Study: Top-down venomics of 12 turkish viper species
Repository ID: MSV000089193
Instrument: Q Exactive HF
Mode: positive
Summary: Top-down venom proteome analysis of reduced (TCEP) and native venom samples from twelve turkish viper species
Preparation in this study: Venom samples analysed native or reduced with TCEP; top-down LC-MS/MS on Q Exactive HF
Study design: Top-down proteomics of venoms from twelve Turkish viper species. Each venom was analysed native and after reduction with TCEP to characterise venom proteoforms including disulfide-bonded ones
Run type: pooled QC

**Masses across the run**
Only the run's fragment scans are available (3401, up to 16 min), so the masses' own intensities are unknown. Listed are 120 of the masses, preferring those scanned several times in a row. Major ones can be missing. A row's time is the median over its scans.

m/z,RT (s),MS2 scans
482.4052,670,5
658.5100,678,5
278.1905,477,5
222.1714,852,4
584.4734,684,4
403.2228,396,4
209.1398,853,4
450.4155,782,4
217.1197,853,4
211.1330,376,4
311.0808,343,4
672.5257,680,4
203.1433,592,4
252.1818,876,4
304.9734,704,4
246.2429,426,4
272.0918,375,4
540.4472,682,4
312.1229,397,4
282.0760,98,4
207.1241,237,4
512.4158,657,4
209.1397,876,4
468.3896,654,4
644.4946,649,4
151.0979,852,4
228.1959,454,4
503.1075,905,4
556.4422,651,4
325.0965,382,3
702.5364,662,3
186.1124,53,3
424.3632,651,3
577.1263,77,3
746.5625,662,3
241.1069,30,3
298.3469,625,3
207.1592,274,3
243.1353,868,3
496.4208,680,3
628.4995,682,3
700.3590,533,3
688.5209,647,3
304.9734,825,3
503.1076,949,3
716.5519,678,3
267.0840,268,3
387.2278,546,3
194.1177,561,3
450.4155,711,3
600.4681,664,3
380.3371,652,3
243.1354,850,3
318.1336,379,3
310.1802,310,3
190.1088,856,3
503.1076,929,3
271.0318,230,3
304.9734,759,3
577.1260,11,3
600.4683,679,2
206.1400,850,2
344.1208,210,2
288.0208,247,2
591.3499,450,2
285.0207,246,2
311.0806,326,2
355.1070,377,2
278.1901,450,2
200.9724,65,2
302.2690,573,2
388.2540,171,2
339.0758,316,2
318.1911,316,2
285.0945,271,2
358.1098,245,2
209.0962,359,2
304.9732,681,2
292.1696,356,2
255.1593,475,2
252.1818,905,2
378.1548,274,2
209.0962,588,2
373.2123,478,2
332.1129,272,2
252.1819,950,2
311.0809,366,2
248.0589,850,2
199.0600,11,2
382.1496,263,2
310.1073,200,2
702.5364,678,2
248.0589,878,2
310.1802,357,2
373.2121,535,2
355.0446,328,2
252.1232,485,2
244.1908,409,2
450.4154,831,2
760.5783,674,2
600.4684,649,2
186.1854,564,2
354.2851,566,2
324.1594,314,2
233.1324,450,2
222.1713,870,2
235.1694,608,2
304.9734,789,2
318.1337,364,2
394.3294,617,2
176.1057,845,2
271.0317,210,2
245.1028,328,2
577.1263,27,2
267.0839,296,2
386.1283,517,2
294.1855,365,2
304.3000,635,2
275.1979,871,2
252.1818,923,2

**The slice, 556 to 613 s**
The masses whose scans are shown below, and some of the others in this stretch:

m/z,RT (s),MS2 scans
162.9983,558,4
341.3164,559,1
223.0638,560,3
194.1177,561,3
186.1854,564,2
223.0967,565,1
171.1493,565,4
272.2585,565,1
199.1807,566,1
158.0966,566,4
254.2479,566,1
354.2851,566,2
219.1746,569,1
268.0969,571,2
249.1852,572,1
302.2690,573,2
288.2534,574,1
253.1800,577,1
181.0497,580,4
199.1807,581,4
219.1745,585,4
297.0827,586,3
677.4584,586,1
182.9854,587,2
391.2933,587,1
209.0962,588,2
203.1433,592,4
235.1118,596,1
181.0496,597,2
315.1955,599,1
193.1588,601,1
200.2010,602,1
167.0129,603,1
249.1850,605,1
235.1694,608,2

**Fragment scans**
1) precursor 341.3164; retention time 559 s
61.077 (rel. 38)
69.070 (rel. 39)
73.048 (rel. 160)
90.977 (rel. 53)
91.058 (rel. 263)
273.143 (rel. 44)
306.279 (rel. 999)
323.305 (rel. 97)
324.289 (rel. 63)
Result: Likely the lipid FA 18:1;O amide of ethylenediamine (C20H40N2O2, [M+H]+). Estimated probability 0.71.
Peaks: 306.279 = C20H36NO+ | 323.305 = C20H39N2O+ | 324.289 = C20H38NO2+

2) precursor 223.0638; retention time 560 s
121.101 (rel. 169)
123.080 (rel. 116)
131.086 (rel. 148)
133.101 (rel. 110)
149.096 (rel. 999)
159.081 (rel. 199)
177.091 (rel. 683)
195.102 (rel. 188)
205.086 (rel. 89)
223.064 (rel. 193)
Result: Fragments with one fitting formula: 131.086 C10H11+.

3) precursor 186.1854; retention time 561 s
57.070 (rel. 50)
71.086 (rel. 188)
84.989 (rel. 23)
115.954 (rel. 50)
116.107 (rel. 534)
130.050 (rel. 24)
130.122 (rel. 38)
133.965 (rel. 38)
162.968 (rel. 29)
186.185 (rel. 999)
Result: Likely formula C11H23NO ([M+H]+, ion C11H24NO+). Estimated probability 0.97.
Peaks: 57.070 = C4H9+ | 71.086 = C5H11+ | 116.107 = C6H14NO+ | 130.122 = C7H16NO+ | 186.185 = C11H24NO+ (precursor)
Chance of each structure for C11H23NO [M+H]+: 3-methyl-N-(2-methylbutyl)pentanamide, CCC(C)CNC(=O)CC(C)CC, p=0.12 | CCC(C)CNC(=O)C(C)C(C)C (in silico), p=0.09 | N-[(2S)-2-methylbutyl]hexanamide, CCCCCC(=O)NCC(C)CC, p=0.06 | CCCCCNC(=O)CC(C)CC (in silico), p=0.03 | something else, p=0.70

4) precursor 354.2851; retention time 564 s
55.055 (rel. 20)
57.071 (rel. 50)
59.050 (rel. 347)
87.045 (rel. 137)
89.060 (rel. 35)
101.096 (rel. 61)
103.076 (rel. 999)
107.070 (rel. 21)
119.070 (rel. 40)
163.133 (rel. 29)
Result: Likely formula C17H36O6 ([M+NH4]+, ion C17H40NO6+). Estimated probability 0.95. Class: Organooxygen compounds.
Peaks: 57.071 = C4H9+ | 59.050 = C3H7O+ | 87.045 = C4H7O2+ | 101.096 = C6H13O+ | 103.076 = C5H11O2+
Chance of each structure for C17H36O6 [M+NH4]+: CCCCOCCOCCOCOCCOCCOCCCC, p=0.42 | something else, p=0.58

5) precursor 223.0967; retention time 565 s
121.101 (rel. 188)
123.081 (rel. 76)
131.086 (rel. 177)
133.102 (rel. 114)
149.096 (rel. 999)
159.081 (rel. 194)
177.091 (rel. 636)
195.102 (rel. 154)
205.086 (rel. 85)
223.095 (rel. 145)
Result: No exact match. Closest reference: Cantharidin, CC12C(=O)OC(=O)C1(C)C1CCC2O1 ([M+H]+ 197.0808), shifted by +26.0157 (+C2H2). Likely C12H14O4, observed as [M+H]+. Reads as C2H2 more (two carbons and a double bond). The link is tentative.
Peaks: 121.101 = C9H13+ | 123.081 = C8H11O+ | 131.086 = C10H11+ | 133.102 = C10H13+ | 149.096 = C10H13O+ | 159.081 = C11H11O+ | 177.091 = C11H13O2+ | 195.102 = C11H15O3+ | 205.086 = C12H13O3+ | 223.095 = C12H15O4+ (precursor)

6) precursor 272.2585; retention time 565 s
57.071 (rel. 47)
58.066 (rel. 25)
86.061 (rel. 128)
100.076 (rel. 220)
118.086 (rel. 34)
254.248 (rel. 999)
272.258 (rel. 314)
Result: Likely formula C16H33NO2 ([M+H]+, ion C16H34NO2+). Estimated probability 0.81.
Peaks: 57.071 = C4H9+ | 86.061 = C4H8NO+ | 100.076 = C5H10NO+ | 254.248 = C16H32NO+ | 272.258 = C16H34NO2+ (precursor)
Chance of each structure for C16H33NO2 [M+H]+: CCCCCCCCCCCCN1CCOC(O)C1 (in silico), p=0.11 | something else, p=0.89

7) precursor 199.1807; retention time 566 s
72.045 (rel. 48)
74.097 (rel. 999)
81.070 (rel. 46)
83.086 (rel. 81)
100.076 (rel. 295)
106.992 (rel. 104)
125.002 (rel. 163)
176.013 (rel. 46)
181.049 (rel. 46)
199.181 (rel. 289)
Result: Likely formula C11H22N2O ([M+H]+, ion C11H23N2O+). Estimated probability 0.94. Class: Organic carbonic acids and derivatives.
Peaks: 72.045 = C3H6NO+ | 74.097 = C4H12N+ | 81.070 = C6H9+ | 83.086 = C6H11+ | 100.076 = C5H10NO+ | 199.181 = C11H23N2O+ (precursor)
Chance of each structure for C11H22N2O [M+H]+: 3-cyclohexyl-1,1-diethylurea, CCN(CC)C(=O)NC1CCCCC1, p=0.45 | something else, p=0.55

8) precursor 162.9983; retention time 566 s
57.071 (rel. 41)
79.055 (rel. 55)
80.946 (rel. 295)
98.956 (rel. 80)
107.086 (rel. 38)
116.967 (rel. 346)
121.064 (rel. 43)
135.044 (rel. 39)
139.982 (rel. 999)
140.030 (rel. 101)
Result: Reads as inorganic or metal-containing ion. Estimated probability 0.80.

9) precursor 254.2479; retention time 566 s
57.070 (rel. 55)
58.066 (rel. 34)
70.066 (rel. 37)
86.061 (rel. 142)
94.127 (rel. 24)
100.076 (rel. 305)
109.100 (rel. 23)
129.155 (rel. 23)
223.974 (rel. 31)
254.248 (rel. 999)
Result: Appears at about the same time as scan 6, and together they fit one molecule, C16H33NO2, as [M+H]+ there and [M+H-H2O]+ here. So this ion is probably C16H32NO+.
Peaks: 57.070 = C4H9+ | 58.066 = C3H8N+ | 70.066 = C4H8N+ | 86.061 = C4H8NO+ | 100.076 = C5H10NO+ | 254.248 = C16H32NO+ (precursor)

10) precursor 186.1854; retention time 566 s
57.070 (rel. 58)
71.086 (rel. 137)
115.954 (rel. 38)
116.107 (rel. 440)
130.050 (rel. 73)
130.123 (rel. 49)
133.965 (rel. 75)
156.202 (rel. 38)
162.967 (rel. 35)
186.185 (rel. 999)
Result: Likely formula C11H23NO ([M+H]+, ion C11H24NO+). Estimated probability 0.95.
Peaks: 57.070 = C4H9+ | 71.086 = C5H11+ | 116.107 = C6H14NO+ | 130.123 = C7H16NO+ | 186.185 = C11H24NO+ (precursor)

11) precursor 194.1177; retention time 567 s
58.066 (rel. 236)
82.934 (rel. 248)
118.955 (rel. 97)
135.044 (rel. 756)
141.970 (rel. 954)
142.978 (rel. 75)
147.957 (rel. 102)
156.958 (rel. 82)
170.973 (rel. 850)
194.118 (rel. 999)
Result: Tentative composition C11H16NO2+. The call may need more than this one scan. Much of the strong signal is not assigned to this ion.

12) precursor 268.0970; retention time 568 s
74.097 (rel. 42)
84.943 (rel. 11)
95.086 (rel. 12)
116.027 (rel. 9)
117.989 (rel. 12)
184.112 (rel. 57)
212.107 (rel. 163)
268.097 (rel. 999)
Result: Ion formula C16H14NO3+; adduct and structure open. Estimated probability 1.00. Class: Coumarins and derivatives.
Peaks: 184.112 = C13H14N+ | 212.107 = C14H14NO+ | 268.097 = C16H14NO3+ (precursor)

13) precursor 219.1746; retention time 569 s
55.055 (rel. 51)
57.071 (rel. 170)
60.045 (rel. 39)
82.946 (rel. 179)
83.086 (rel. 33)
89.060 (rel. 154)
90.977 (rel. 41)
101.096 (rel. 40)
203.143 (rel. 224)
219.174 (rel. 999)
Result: Ion formula C15H23O+; adduct and structure open. Estimated probability 0.96.
Peaks: 55.055 = C4H7+ | 57.071 = C4H9+ | 83.086 = C6H11+ | 101.096 = C6H13O+ | 203.143 = C14H19O+ | 219.174 = C15H23O+ (precursor)
Chance of each structure: 3,5-Di-tert-butyl-4-hydroxybenzyl alcohol, CC(C)(C)c1cc(CO)cc(C(C)(C)C)c1O as [M+H-H2O]+, p=0.22 | 2,6-di-tert-butyl-4-methoxyphenol, COc1cc(C(C)(C)C)c(O)c(C(C)(C)C)c1 as [M+H-H2O]+, p=0.08 | 2,5-Di-tert-butyl-4-methoxyphenol, COc1cc(C(C)(C)C)c(O)cc1C(C)(C)C as [M+H-H2O]+, p=0.04 | 3,5-Di-tert-butylbenzaldehyde, CC(C)(C)c1cc(C=O)cc(C(C)(C)C)c1 as [M+H]+, p=0.04 | something else, p=0.62

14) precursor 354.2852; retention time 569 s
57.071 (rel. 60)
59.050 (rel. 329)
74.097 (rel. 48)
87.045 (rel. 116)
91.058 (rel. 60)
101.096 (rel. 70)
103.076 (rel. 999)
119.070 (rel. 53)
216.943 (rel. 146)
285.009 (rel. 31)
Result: Likely formula C17H36O6 ([M+NH4]+, ion C17H40NO6+). Estimated probability 0.93. Class: Organooxygen compounds.
Peaks: 57.071 = C4H9+ | 59.050 = C3H7O+ | 87.045 = C4H7O2+ | 101.096 = C6H13O+ | 103.076 = C5H11O2+ | 119.070 = C5H11O3+
Chance of each structure for C17H36O6 [M+NH4]+: CCCCOCCOCCOCOCCOCCOCCCC, p=0.42 | something else, p=0.58

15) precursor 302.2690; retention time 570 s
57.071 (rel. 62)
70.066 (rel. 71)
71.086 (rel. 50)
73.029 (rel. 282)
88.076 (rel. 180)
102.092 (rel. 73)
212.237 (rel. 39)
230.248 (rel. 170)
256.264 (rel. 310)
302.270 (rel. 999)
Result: Likely formula C17H35NO3 ([M+H]+, ion C17H36NO3+). Estimated probability 0.76.
Peaks: 57.071 = C4H9+ | 70.066 = C4H8N+ | 71.086 = C5H11+ | 73.029 = C3H5O2+ | 88.076 = C4H10NO+ | 102.092 = C5H12NO+ | 212.237 = C14H30N+ | 230.248 = C14H32NO+ | 256.264 = C16H34NO+ | 302.270 = C17H36NO3+ (precursor)

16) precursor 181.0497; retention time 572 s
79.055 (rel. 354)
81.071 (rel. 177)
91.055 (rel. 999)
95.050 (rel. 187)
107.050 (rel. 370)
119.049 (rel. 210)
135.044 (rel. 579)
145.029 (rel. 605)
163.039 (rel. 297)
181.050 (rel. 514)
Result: Ion formula C9H9O4+; adduct and structure open. Estimated probability 1.00.
Peaks: 79.055 = C6H7+ | 81.071 = C6H9+ | 91.055 = C7H7+ | 95.050 = C6H7O+ | 107.050 = C7H7O+ | 119.049 = C8H7O+ | 135.044 = C8H7O2+ | 145.029 = C9H5O2+ | 163.039 = C9H7O3+ | 181.050 = C9H9O4+ (precursor)

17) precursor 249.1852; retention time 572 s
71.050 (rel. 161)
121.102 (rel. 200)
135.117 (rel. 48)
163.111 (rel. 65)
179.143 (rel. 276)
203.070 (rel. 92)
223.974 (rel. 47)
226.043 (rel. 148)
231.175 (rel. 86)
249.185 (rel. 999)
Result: Ion formula C16H25O2+; adduct and structure open. Estimated probability 0.99.
Peaks: 71.050 = C4H7O+ | 121.102 = C9H13+ | 135.117 = C10H15+ | 163.111 = C11H15O+ | 179.143 = C12H19O+ | 231.175 = C16H23O+ | 249.185 = C16H25O2+ (precursor)

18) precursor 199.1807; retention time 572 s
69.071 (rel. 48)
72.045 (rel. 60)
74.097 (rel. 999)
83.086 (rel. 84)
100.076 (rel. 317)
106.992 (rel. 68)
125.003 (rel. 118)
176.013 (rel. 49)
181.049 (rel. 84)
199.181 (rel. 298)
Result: Likely formula C11H22N2O ([M+H]+, ion C11H23N2O+). Estimated probability 0.95. Class: Organic carbonic acids and derivatives.
Peaks: 69.071 = C5H9+ | 72.045 = C3H6NO+ | 74.097 = C4H12N+ | 83.086 = C6H11+ | 100.076 = C5H10NO+ | 199.181 = C11H23N2O+ (precursor)
Chance of each structure for C11H22N2O [M+H]+: 3-cyclohexyl-1,1-diethylurea, CCN(CC)C(=O)NC1CCCCC1, p=0.45 | something else, p=0.55

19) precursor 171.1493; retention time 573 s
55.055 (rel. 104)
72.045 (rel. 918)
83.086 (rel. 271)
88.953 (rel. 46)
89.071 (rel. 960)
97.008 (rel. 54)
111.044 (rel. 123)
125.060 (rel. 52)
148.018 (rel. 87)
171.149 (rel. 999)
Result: Likely formula C9H18N2O ([M+H]+, ion C9H19N2O+). Estimated probability 0.93.
Peaks: 55.055 = C4H7+ | 72.045 = C3H6NO+ | 83.086 = C6H11+ | 89.071 = C3H9N2O+ | 171.149 = C9H19N2O+ (precursor)
Chance of each structure for C9H18N2O [M+H]+: 3-Cyclohexyl-1,1-dimethylurea, CN(C)C(=O)NC1CCCCC1, p=0.50 | something else, p=0.50

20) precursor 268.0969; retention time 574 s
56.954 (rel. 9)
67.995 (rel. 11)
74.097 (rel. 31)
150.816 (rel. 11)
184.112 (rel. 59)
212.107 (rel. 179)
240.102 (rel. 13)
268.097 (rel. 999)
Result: Ion formula C16H14NO3+; adduct and structure open. Estimated probability 1.00. Class: Coumarins and derivatives.
Peaks: 184.112 = C13H14N+ | 212.107 = C14H14NO+ | 240.102 = C15H14NO2+ | 268.097 = C16H14NO3+ (precursor)

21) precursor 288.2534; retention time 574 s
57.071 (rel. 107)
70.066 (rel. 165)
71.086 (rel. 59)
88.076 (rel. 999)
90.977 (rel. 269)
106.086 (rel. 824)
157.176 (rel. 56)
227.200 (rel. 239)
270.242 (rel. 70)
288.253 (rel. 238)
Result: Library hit: Lauryl diethanolamide; C16H33NO3; [M+H]+; CCCCCCCCCCCC(=O)N(CCO)CCO. Chain isomers are possible. (Fatty Acyls).
Peaks: 57.071 = C4H9+ | 70.066 = C4H8N+ | 71.086 = C5H11+ | 88.076 = C4H10NO+ | 106.086 = C4H12NO2+ | 227.200 = C14H27O2+ | 270.242 = C16H32NO2+ | 288.253 = C16H34NO3+ (precursor)

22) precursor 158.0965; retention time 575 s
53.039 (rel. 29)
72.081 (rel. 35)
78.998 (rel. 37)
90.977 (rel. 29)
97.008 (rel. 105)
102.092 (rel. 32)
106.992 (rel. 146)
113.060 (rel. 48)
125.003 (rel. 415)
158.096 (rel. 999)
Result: Fragments with one fitting formula: 53.039 C4H5+.

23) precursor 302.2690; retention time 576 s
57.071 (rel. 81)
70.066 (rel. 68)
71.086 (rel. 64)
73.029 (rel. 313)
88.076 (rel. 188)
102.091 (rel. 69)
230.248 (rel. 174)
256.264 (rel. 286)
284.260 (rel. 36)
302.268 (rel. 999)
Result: Likely formula C17H35NO3 ([M+H]+, ion C17H36NO3+). Estimated probability 0.76.
Peaks: 57.071 = C4H9+ | 70.066 = C4H8N+ | 71.086 = C5H11+ | 73.029 = C3H5O2+ | 88.076 = C4H10NO+ | 102.091 = C5H12NO+ | 230.248 = C14H32NO+ | 256.264 = C16H34NO+ | 284.260 = C17H34NO2+ | 302.268 = C17H36NO3+ (precursor)

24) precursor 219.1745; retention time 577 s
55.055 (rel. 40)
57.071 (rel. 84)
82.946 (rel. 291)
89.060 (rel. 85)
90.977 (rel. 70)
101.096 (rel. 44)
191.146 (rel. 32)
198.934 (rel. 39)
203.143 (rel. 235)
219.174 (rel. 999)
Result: Ion formula C15H23O+; adduct and structure open.

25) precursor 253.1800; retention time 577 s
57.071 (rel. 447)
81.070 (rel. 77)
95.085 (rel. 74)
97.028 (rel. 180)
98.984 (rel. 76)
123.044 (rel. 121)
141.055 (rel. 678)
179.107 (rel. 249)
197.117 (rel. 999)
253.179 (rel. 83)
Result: Likely formula C15H24O3 ([M+H]+, ion C15H25O3+). Estimated probability 0.93.
Peaks: 57.071 = C4H9+ | 81.070 = C6H9+ | 95.085 = C7H11+ | 97.028 = C5H5O2+ | 123.044 = C7H7O2+ | 141.055 = C7H9O3+ | 179.107 = C11H15O2+ | 197.117 = C11H17O3+ | 253.179 = C15H25O3+ (precursor)
Chance of each structure for C15H24O3 [M+H]+: 5,7-ditert-butyl-8-oxabicyclo[3.2.1]octane-3,6-dione, CC(C)(C)C1C(=O)C2(C(C)(C)C)CC(=O)CC1O2, p=0.09 | CC(C)(C)CC(=O)C=CC=CC(=O)OC(C)(C)C (in silico), p=0.04 | something else, p=0.87

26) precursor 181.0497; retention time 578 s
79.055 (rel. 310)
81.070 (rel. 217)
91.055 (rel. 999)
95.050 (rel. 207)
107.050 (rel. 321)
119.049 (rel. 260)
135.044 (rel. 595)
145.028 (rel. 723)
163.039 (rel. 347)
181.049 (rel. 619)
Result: Ion formula C9H9O4+; adduct and structure open. Estimated probability 1.00.
Peaks: 79.055 = C6H7+ | 81.070 = C6H9+ | 91.055 = C7H7+ | 95.050 = C6H7O+ | 107.050 = C7H7O+ | 119.049 = C8H7O+ | 135.044 = C8H7O2+ | 145.028 = C9H5O2+ | 163.039 = C9H7O3+ | 181.049 = C9H9O4+ (precursor)

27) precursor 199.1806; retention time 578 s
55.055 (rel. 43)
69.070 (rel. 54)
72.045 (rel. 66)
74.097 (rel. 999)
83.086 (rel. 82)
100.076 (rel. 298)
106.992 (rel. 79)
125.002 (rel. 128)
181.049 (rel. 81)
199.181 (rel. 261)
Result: Likely formula C11H22N2O ([M+H]+, ion C11H23N2O+). Estimated probability 0.93. Class: Organic carbonic acids and derivatives.
Peaks: 55.055 = C4H7+ | 69.070 = C5H9+ | 72.045 = C3H6NO+ | 74.097 = C4H12N+ | 83.086 = C6H11+ | 100.076 = C5H10NO+ | 199.181 = C11H23N2O+ (precursor)
Chance of each structure for C11H22N2O [M+H]+: 3-cyclohexyl-1,1-diethylurea, CCN(CC)C(=O)NC1CCCCC1, p=0.20 | something else, p=0.80

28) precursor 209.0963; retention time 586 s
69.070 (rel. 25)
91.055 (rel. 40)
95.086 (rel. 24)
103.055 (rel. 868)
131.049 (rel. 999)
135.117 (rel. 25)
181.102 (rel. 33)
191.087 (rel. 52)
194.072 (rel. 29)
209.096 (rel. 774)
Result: Likely formula C15H12O ([M+H]+, ion C15H13O+). Estimated probability 0.97.
Peaks: 103.055 = C8H7+ | 131.049 = C9H7O+ | 191.087 = C15H11+ | 209.096 = C15H13O+ (precursor)
Chance of each structure for C15H12O [M+H]+: Chalcone, O=C(C=Cc1ccccc1)c1ccccc1, p=0.09 | 3,3-diphenylprop-1-en-1-one, O=C=CC(c1ccccc1)c1ccccc1, p=0.08 | something else, p=0.83

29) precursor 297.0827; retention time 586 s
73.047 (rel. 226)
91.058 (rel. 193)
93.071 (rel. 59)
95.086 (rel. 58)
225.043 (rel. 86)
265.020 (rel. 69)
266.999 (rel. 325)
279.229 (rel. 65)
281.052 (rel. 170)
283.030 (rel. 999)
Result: Fragments with one fitting formula: 95.086 C7H11+, 93.071 C7H9+.

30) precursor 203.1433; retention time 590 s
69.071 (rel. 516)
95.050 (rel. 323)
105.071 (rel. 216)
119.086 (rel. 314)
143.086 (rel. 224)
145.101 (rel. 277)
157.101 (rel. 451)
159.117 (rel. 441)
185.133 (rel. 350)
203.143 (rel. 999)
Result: Ion formula C14H19O+; adduct and structure open. Estimated probability 1.00.
Peaks: 69.071 = C5H9+ | 95.050 = C6H7O+ | 105.071 = C8H9+ | 119.086 = C9H11+ | 143.086 = C11H11+ | 145.101 = C11H13+ | 157.101 = C12H13+ | 159.117 = C12H15+ | 185.133 = C14H17+ | 203.143 = C14H19O+ (precursor)

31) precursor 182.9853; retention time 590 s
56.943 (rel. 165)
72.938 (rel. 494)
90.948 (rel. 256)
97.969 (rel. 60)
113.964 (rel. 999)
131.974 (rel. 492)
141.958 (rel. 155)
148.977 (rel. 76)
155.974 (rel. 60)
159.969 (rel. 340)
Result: Reads as inorganic or metal-containing ion. Estimated probability 0.80.

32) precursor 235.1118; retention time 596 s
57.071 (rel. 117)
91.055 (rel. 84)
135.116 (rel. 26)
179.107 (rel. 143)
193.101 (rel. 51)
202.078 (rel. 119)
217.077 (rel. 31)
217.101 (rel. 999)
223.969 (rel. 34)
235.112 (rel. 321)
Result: Ion formula C17H15O+; adduct and structure open. Estimated probability 1.00.
Peaks: 91.055 = C7H7+ | 193.101 = C15H13+ | 202.078 = C16H10+• | 217.101 = C17H13+ | 235.112 = C17H15O+ (precursor)

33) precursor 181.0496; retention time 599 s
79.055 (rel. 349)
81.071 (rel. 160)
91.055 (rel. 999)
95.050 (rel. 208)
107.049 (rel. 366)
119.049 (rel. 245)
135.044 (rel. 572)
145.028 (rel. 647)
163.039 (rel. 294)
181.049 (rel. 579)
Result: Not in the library, but it fragments like Cantharidin (CC12C(=O)OC(=O)C1(C)C1CCC2O1) offset by -16.0313 = -CH4. Formula C9H8O4, [M+H]+. The scaffold is a hypothesis.
Peaks: 79.055 = C6H7+ | 81.071 = C6H9+ | 91.055 = C7H7+ | 95.050 = C6H7O+ | 107.049 = C7H7O+ | 135.044 = C8H7O2+ | 163.039 = C9H7O3+ | 181.049 = C9H9O4+ (precursor)

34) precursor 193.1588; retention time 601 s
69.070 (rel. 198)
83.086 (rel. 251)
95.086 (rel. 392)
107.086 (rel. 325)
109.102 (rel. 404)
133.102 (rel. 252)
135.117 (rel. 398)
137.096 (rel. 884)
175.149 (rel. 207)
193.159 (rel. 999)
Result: Likely formula C13H20O ([M+H]+, ion C13H21O+). Estimated probability 0.80.
Peaks: 69.070 = C5H9+ | 83.086 = C6H11+ | 95.086 = C7H11+ | 107.086 = C8H11+ | 109.102 = C8H13+ | 133.102 = C10H13+ | 135.117 = C10H15+ | 137.096 = C9H13O+ | 175.149 = C13H19+ | 193.159 = C13H21O+ (precursor)
Chance of each structure for C13H20O [M+H]+: beta-ionone, CC(=O)C=CC1=C(C)CCCC1(C)C, p=0.29 | 2-methyl-3-(2,6,6-trimethylcyclohex-2-en-1-yl)prop-2-enal, CC(C=O)=CC1C(C)=CCCC1(C)C, p=0.04 | 3a,6-dimethyl-6a-propan-2-yl-3,4-dihydro-1H-pentalen-2-one, CC1=CCC2(C)CC(=O)CC12C(C)C, p=0.04 | CC(C)=C1CCC2(C)CC(=O)CC12C, p=0.03 | something else, p=0.60

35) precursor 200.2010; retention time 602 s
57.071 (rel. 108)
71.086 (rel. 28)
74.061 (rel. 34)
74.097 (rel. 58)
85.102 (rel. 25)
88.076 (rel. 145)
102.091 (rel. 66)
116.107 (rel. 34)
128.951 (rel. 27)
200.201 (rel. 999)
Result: Likely formula C12H25NO ([M+H]+, ion C12H26NO+). Estimated probability 0.96. Class: Fatty Acyls.
Peaks: 57.071 = C4H9+ | 71.086 = C5H11+ | 74.061 = C3H8NO+ | 74.097 = C4H12N+ | 85.102 = C6H13+ | 88.076 = C4H10NO+ | 102.091 = C5H12NO+ | 116.107 = C6H14NO+ | 200.201 = C12H26NO+ (precursor)
Chance of each structure for C12H25NO [M+H]+: Dodecanamide, CCCCCCCCCCCC(N)=O, p=0.38 | N,N-Dimethyldecanamide, CCCCCCCCCC(=O)N(C)C, p=0.06 | something else, p=0.56

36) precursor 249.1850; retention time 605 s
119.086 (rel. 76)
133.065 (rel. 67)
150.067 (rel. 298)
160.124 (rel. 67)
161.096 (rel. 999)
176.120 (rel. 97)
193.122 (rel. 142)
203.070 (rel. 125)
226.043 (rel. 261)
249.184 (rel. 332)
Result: Ion formula C16H25O2+; adduct and structure open. Estimated probability 0.96.
Peaks: 119.086 = C9H11+ | 133.065 = C9H9O+ | 150.067 = C9H10O2+• | 161.096 = C11H13O+ | 193.122 = C12H17O2+ | 249.184 = C16H25O2+ (precursor)

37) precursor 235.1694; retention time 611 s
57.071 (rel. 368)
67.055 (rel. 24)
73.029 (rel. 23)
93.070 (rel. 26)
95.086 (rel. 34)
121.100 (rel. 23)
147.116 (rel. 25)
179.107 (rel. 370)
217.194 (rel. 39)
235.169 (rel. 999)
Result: [M+H]+ of C15H22O2; best candidate, uncertain: 3,5-Ditert-butyl-4-hydroxybenzaldehyde, CC(C)(C)c1cc(C=O)cc(C(C)(C)C)c1O. Estimated probability 0.57.
Peaks: 57.071 = C4H9+ | 67.055 = C5H7+ | 73.029 = C3H5O2+ | 93.070 = C7H9+ | 95.086 = C7H11+ | 147.116 = C11H15+ | 179.107 = C11H15O2+ | 235.169 = C15H23O2+ (precursor)
Chance of each structure for C15H22O2 [M+H]+: 3,5-Ditert-butyl-4-hydroxybenzaldehyde, CC(C)(C)c1cc(C=O)cc(C(C)(C)C)c1O, p=0.57 | 3,5-Di-tert-butylsalicylaldehyde, CC(C)(C)c1cc(C=O)c(O)c(C(C)(C)C)c1, p=0.06 | something else, p=0.37

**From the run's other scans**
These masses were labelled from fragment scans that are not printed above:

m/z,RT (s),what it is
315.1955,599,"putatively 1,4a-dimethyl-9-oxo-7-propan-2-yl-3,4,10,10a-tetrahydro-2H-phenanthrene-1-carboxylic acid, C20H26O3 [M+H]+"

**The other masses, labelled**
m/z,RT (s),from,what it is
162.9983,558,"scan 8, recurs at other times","probably an inorganic or metal-containing ion (perhaps background, or a peak's tail)"
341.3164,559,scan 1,"likely FA 18:1;O amide of ethylenediamine, C20H40N2O2 [M+H]+"
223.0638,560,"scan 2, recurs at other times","unlabelled (perhaps background, or a peak's tail)"
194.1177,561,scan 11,tentatively C11H16NO2+ (the spectrum may be mixed)
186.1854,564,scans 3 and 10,probably C11H23NO [M+H]+
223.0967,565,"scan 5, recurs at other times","probably C12H14O4 [M+H]+ (perhaps background, or a peak's tail)"
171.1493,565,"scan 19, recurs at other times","probably C9H18N2O [M+H]+ (perhaps background, or a peak's tail)"
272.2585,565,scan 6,probably C16H33NO2 [M+H]+
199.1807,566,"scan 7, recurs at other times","probably C11H22N2O [M+H]+ (perhaps background, or a peak's tail)"
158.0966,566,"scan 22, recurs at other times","unlabelled (perhaps background, or a peak's tail)"
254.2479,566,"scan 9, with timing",probably [M+H-H2O]+ of the molecule that gives 272.2585 (C16H33NO2)
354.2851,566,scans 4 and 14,probably C17H36O6 [M+NH4]+
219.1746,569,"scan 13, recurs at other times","C15H23O+ (perhaps background, or a peak's tail)"
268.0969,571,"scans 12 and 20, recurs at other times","C16H14NO3+ (perhaps background, or a peak's tail)"
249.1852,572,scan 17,C16H25O2+
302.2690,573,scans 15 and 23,probably C17H35NO3 [M+H]+
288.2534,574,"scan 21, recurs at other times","putatively Lauryl diethanolamide or an isomer, C16H33NO3 [M+H]+, usually a lab contaminant (perhaps background, or a peak's tail)"
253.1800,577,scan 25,probably C15H24O3 [M+H]+
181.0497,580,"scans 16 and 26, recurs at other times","C9H9O4+ (perhaps background, or a peak's tail)"
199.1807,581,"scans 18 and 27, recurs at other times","probably C11H22N2O [M+H]+ (perhaps background, or a peak's tail)"
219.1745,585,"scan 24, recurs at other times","probably C15H23O+ (perhaps background, or a peak's tail)"
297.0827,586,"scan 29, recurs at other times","unlabelled (perhaps background, or a peak's tail)"
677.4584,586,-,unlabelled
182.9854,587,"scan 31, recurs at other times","probably an inorganic or metal-containing ion (perhaps background, or a peak's tail)"
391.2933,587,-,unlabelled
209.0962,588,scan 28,probably C15H12O [M+H]+
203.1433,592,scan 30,C14H19O+
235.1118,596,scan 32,C17H15O+
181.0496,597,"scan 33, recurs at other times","probably C9H8O4 [M+H]+ (perhaps background, or a peak's tail)"
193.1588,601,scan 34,probably C13H20O [M+H]+
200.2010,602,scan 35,probably C12H25NO [M+H]+
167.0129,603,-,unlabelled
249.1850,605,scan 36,C16H25O2+
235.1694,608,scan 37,"tentatively 3,5-Ditert-butyl-4-hydroxybenzaldehyde, C15H22O2 [M+H]+, usually a lab contaminant"

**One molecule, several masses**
- At 565 s, 2 masses probably come from one molecule, C16H33NO2: 272.2585 [M+H]+ and 254.2479 [M+H-H2O]+.